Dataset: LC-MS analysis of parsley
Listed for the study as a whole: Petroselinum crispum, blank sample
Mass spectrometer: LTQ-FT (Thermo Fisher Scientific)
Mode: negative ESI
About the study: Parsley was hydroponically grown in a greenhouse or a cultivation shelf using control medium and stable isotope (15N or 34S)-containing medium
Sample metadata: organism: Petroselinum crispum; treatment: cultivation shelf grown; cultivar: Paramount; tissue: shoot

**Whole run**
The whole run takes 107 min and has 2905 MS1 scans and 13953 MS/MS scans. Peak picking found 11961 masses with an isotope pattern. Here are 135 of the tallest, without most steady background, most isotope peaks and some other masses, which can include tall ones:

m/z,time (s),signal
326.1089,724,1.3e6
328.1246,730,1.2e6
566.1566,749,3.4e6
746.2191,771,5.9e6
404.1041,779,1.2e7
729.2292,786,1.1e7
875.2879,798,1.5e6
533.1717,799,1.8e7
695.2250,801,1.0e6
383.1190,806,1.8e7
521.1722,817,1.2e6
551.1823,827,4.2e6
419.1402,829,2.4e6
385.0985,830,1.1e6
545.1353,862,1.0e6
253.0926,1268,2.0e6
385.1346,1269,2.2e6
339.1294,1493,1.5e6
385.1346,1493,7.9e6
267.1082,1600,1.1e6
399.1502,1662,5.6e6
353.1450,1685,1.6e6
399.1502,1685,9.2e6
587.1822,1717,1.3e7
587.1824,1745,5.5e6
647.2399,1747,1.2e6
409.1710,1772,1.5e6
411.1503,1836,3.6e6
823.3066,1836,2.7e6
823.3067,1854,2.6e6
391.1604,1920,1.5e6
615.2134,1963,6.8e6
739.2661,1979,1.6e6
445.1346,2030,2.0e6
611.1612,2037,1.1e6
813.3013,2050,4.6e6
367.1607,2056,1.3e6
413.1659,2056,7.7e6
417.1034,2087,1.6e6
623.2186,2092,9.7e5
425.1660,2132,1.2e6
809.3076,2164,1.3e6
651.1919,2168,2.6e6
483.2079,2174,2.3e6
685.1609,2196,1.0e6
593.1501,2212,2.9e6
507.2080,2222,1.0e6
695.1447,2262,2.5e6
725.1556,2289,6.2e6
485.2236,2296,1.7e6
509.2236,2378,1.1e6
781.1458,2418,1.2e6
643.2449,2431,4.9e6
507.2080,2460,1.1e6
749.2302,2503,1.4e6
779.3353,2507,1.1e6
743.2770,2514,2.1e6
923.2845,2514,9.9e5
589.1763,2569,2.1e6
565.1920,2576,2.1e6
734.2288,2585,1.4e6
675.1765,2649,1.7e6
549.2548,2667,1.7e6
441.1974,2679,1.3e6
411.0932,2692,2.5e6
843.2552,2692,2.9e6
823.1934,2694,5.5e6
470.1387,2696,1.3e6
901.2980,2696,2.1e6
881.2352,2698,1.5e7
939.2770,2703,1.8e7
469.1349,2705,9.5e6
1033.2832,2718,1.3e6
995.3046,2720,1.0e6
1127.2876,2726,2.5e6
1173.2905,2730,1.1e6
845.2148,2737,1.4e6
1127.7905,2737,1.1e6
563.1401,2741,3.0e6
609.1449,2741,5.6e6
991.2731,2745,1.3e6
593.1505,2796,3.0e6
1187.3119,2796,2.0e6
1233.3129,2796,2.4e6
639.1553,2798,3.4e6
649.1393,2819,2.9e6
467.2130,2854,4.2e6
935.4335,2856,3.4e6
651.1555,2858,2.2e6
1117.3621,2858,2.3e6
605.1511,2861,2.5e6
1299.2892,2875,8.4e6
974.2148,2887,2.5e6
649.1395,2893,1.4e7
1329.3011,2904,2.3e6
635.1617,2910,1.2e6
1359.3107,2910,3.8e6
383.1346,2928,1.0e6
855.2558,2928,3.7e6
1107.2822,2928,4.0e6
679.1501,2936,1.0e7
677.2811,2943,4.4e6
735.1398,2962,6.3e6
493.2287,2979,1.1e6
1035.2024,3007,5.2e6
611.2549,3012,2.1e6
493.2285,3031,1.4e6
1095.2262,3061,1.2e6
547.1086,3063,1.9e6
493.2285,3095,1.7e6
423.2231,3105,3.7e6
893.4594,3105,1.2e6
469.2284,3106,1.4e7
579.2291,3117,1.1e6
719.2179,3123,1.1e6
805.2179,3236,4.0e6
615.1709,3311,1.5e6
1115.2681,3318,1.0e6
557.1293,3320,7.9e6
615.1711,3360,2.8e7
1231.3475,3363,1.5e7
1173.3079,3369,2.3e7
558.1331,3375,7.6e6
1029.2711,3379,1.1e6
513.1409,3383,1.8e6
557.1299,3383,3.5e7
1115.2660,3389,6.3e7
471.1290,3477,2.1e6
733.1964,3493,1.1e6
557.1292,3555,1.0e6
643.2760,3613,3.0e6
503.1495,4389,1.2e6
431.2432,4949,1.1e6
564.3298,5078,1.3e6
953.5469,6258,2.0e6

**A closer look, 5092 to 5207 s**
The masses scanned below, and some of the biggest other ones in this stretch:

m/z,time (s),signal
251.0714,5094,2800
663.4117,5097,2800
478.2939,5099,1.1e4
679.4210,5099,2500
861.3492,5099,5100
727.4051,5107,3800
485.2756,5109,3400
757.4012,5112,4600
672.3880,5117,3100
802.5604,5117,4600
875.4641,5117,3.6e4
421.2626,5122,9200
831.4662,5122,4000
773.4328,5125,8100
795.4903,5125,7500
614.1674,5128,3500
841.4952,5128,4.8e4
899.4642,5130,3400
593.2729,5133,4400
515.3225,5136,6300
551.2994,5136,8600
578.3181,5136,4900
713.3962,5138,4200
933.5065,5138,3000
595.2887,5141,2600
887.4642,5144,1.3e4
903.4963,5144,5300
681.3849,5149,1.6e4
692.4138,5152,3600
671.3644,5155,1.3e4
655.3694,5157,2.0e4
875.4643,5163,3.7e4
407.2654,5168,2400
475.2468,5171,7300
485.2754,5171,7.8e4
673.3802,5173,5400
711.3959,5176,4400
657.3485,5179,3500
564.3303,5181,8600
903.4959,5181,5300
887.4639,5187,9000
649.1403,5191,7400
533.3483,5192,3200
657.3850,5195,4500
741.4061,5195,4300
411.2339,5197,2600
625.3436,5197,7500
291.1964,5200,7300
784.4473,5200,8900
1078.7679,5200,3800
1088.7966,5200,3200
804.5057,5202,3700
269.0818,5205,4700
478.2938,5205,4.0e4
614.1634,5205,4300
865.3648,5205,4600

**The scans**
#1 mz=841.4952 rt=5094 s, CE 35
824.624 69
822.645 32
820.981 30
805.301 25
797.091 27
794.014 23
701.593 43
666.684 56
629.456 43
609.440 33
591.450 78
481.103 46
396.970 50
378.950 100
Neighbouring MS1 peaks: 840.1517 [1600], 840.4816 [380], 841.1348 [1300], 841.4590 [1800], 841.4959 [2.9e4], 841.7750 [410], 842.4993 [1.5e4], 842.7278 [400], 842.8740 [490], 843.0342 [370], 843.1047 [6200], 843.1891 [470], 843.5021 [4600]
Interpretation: Best ion formula, uncertain: C44H73O15-. Much of the strong signal is not assigned to this ion.

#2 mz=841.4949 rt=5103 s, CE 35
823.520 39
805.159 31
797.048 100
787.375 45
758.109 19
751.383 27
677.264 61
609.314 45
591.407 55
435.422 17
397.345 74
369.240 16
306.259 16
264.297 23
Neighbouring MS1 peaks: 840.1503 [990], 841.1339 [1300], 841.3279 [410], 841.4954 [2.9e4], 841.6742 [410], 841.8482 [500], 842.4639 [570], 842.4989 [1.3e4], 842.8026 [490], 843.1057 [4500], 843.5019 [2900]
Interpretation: Best ion formula, uncertain: C44H73O15-. Much of the strong signal is not assigned to this ion.

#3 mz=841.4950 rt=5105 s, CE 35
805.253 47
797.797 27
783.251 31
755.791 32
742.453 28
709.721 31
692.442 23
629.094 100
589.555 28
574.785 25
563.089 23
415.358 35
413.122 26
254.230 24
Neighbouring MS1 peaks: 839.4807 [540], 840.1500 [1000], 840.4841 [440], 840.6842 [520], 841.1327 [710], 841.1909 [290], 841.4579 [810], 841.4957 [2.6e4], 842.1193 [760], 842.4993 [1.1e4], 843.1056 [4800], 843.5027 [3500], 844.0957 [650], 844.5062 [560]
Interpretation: Best ion formula, uncertain: C44H73O15-. Much of the strong signal is not assigned to this ion.

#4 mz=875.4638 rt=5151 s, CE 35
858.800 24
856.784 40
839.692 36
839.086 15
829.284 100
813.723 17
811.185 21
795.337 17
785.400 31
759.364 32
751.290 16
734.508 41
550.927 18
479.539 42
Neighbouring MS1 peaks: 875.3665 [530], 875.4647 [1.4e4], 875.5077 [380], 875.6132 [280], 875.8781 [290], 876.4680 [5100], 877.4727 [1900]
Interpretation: Best ion formula, uncertain: C43H71O18-. Much of the strong signal is not assigned to this ion.

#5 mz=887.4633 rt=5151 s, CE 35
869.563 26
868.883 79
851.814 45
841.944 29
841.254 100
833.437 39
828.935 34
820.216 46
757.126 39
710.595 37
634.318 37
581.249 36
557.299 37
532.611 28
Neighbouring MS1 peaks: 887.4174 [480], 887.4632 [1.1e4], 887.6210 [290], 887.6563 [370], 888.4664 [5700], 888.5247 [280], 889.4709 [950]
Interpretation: Best ion formula, uncertain: C44H71O18-. Much of the strong signal is not assigned to this ion.

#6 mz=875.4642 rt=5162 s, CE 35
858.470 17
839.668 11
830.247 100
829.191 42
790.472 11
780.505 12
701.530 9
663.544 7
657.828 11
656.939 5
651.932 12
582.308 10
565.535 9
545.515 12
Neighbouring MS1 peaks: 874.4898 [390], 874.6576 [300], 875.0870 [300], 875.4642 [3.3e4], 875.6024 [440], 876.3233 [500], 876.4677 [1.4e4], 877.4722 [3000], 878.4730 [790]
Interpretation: Best ion formula, uncertain: C43H71O18-. Much of the strong signal is not assigned to this ion.

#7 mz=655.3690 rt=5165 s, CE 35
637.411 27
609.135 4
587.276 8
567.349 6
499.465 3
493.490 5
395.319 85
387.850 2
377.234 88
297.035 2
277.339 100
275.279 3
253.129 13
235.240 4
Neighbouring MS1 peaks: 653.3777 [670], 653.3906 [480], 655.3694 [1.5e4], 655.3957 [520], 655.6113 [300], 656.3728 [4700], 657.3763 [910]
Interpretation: Best ion formula, uncertain: C34H55O12-. (p = 0.57).
Assigned peaks: m/z 253.129 C10H21O7-; m/z 377.234 C22H33O5-; m/z 395.319 C24H43O4-

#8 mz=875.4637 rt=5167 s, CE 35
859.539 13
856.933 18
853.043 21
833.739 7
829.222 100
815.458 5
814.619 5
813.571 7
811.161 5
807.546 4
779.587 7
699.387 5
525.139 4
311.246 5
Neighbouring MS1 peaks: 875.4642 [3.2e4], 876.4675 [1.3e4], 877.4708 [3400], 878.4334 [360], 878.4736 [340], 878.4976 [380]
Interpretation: Best ion formula, uncertain: C43H71O18-. A better scan would help confirm this. Much of the strong signal is not assigned to this ion.

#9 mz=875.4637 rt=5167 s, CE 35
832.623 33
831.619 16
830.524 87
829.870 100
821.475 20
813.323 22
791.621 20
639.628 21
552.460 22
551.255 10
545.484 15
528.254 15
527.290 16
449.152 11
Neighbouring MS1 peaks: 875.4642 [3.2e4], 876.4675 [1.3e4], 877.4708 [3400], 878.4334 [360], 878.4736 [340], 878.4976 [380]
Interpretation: Best ion formula, uncertain: C43H71O18-. A better scan would help confirm this. Much of the strong signal is not assigned to this ion.

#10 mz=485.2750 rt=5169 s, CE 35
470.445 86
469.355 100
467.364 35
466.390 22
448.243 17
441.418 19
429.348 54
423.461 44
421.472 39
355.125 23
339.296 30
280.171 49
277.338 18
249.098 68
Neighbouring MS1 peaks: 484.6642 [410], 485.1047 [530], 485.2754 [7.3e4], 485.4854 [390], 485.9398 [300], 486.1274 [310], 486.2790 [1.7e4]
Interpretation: Best ion formula, uncertain: C25H41O9-. Much of the strong signal is not assigned to this ion.

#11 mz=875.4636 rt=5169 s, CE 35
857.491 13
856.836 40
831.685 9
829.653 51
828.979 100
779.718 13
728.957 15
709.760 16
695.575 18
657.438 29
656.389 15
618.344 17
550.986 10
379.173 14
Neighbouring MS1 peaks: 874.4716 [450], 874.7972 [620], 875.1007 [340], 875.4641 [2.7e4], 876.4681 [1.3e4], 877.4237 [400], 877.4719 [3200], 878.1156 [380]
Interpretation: Best ion formula, uncertain: C43H71O18-. A better scan would help confirm this. Much of the strong signal is not assigned to this ion.

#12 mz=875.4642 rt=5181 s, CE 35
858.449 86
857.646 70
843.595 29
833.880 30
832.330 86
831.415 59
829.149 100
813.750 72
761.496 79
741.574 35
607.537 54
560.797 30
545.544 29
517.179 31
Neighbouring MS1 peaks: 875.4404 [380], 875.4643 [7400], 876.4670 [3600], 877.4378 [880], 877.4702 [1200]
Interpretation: Best ion formula, uncertain: C43H71O18-. A better scan would help confirm this. Much of the strong signal is not assigned to this ion.

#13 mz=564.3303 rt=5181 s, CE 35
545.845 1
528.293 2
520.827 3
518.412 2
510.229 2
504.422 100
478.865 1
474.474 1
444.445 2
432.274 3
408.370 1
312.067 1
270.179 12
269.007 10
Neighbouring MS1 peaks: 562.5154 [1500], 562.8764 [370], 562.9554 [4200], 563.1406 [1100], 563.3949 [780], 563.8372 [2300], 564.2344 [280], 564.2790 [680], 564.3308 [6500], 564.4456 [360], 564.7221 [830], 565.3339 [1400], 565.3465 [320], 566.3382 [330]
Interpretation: Best ion formula, uncertain: C27H51NO9P-. A better scan would help confirm this. Much of the strong signal is not assigned to this ion.

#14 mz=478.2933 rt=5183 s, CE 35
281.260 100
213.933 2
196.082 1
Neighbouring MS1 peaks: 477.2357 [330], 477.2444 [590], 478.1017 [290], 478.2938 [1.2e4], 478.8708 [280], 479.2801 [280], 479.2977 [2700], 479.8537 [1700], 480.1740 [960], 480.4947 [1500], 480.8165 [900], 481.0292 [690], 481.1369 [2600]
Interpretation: Ion formula C23H45NO7P-; adduct and structure open. A better scan would help confirm this.

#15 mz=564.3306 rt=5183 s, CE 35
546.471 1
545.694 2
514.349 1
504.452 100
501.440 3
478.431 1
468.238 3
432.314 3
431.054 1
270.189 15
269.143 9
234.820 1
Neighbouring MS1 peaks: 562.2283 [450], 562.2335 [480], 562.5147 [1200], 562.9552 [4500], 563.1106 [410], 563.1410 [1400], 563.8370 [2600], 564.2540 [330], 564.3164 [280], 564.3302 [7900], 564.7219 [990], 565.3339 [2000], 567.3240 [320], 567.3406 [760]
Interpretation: Best ion formula, uncertain: C27H51NO9P-. A better scan would help confirm this. Much of the strong signal is not assigned to this ion.

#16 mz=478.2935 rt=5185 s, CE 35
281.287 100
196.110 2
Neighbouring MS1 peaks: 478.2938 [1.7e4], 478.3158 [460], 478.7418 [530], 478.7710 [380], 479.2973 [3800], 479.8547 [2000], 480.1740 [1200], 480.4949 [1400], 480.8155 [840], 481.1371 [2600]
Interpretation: Ion formula C23H45NO7P-; adduct and structure open. A better scan would help confirm this.

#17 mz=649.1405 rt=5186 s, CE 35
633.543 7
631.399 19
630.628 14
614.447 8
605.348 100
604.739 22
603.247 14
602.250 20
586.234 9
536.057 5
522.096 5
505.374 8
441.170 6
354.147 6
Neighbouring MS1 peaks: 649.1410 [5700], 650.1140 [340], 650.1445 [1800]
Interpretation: Best ion formula, uncertain: C29H29O17-. Much of the strong signal is not assigned to this ion.

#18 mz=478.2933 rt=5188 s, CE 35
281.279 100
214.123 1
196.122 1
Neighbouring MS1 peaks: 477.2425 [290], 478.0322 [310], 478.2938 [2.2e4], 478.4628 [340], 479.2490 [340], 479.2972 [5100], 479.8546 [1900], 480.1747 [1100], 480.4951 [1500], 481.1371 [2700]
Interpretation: Ion formula C23H45NO7P-; adduct and structure open. A better scan would help confirm this.

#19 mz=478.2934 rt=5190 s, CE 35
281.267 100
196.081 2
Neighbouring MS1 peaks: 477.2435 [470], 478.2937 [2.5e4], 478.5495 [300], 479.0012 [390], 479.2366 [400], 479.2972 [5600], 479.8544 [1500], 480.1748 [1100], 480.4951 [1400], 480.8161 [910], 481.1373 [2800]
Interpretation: Ion formula C23H45NO7P-; adduct and structure open. A better scan would help confirm this.

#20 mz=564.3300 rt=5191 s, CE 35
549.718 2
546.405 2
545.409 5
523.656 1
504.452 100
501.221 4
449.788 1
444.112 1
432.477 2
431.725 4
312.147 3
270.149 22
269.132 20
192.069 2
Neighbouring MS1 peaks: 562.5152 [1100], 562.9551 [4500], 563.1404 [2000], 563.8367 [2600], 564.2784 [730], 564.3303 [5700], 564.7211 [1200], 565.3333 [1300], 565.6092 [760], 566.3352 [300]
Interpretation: Best ion formula, uncertain: C27H51NO9P-. A better scan would help confirm this. Much of the strong signal is not assigned to this ion.

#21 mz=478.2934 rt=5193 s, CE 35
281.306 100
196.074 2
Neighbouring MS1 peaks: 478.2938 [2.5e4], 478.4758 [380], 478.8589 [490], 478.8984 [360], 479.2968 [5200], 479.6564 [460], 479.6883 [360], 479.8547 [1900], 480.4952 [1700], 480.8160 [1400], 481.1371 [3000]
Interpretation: Ion formula C23H45NO7P-; adduct and structure open. A better scan would help confirm this.

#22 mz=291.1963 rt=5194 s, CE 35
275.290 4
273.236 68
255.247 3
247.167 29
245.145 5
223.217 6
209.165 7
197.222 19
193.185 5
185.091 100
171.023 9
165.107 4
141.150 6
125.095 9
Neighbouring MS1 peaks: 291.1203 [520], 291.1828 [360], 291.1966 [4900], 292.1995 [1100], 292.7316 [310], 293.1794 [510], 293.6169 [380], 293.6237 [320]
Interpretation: Ion formula C18H27O3-; adduct and structure open. A better scan would help confirm this. Much of the strong signal is not assigned to this ion.

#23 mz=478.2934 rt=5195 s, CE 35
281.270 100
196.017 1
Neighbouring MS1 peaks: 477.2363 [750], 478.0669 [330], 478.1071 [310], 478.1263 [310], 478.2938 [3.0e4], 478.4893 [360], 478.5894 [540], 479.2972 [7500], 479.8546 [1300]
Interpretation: Ion formula C23H45NO7P-; adduct and structure open. A better scan would help confirm this.

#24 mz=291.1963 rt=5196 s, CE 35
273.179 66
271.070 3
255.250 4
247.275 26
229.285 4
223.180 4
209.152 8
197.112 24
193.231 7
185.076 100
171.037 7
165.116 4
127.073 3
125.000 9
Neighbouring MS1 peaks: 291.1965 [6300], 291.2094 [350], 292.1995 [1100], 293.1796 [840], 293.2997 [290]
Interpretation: Ion formula C18H27O3-; adduct and structure open. A better scan would help confirm this. Much of the strong signal is not assigned to this ion.

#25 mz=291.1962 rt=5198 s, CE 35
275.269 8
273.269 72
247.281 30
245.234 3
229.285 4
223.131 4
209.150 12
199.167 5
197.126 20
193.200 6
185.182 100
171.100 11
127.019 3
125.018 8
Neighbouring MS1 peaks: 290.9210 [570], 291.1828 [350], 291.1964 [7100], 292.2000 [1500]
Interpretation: Ion formula C18H27O3-; adduct and structure open. A better scan would help confirm this. Much of the strong signal is not assigned to this ion.

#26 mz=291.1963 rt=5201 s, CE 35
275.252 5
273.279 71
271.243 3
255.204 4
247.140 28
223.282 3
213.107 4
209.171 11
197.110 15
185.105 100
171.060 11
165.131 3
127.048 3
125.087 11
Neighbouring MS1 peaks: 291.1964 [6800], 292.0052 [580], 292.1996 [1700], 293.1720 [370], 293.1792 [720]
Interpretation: Ion formula C18H27O3-; adduct and structure open. A better scan would help confirm this. Much of the strong signal is not assigned to this ion.

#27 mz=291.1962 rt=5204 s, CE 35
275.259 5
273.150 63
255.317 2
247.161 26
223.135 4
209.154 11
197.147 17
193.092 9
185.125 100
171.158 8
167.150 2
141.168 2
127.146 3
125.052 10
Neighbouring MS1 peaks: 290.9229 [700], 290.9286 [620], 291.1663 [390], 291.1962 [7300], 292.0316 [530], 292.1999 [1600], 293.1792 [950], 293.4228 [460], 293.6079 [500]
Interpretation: Ion formula C18H27O3-; adduct and structure open. A better scan would help confirm this. Much of the strong signal is not assigned to this ion.

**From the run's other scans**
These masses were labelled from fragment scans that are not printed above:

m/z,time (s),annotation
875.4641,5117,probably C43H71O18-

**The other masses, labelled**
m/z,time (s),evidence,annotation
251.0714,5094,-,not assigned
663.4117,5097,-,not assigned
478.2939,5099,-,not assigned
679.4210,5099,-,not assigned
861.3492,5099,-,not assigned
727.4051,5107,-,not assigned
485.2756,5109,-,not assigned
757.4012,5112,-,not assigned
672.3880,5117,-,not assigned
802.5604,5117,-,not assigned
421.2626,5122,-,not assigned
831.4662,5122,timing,probably [M+Cl]- of the molecule that gives 841.4952 (tentatively C43H72O13)
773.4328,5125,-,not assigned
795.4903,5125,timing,probably [M-H]- of the molecule that gives 841.4952 (tentatively C43H72O13)
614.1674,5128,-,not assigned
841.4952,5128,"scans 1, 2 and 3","tentatively C44H73O15- (the spectrum may be mixed), which with 795.4903 and 831.4662 fits [M+HCOO]- of C43H72O13"
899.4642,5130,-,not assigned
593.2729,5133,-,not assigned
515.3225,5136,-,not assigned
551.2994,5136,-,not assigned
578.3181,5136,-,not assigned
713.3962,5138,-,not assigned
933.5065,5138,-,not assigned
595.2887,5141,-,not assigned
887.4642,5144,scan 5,tentatively C44H71O18- (the spectrum may be mixed)
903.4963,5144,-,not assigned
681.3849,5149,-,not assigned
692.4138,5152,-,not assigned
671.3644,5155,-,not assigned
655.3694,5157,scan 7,tentatively C34H55O12-
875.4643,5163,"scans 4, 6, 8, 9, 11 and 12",tentatively C43H71O18- (the spectrum may be mixed)
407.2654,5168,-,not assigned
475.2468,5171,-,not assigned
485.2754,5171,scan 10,tentatively C25H41O9- (the spectrum may be mixed)
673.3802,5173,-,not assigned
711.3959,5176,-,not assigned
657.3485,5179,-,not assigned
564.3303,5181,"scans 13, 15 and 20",tentatively C27H51NO9P- (the spectrum may be mixed)
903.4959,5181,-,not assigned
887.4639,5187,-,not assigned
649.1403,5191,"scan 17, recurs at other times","tentatively C29H29O17- (the spectrum may be mixed) (perhaps background, or a peak's tail)"
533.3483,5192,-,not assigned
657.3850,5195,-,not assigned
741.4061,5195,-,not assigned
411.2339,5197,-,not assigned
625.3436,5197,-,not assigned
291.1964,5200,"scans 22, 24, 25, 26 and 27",probably C18H27O3- (the spectrum may be mixed)
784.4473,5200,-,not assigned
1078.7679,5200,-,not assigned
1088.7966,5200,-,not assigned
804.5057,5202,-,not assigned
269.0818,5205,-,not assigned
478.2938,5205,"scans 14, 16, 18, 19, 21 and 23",probably C23H45NO7P-
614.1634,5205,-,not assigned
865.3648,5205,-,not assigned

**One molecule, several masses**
- At 5128 s, 3 masses probably come from one molecule, C43H72O13: 841.4952 [M+HCOO]-, 795.4903 [M-H]- and 831.4662 [M+Cl]-.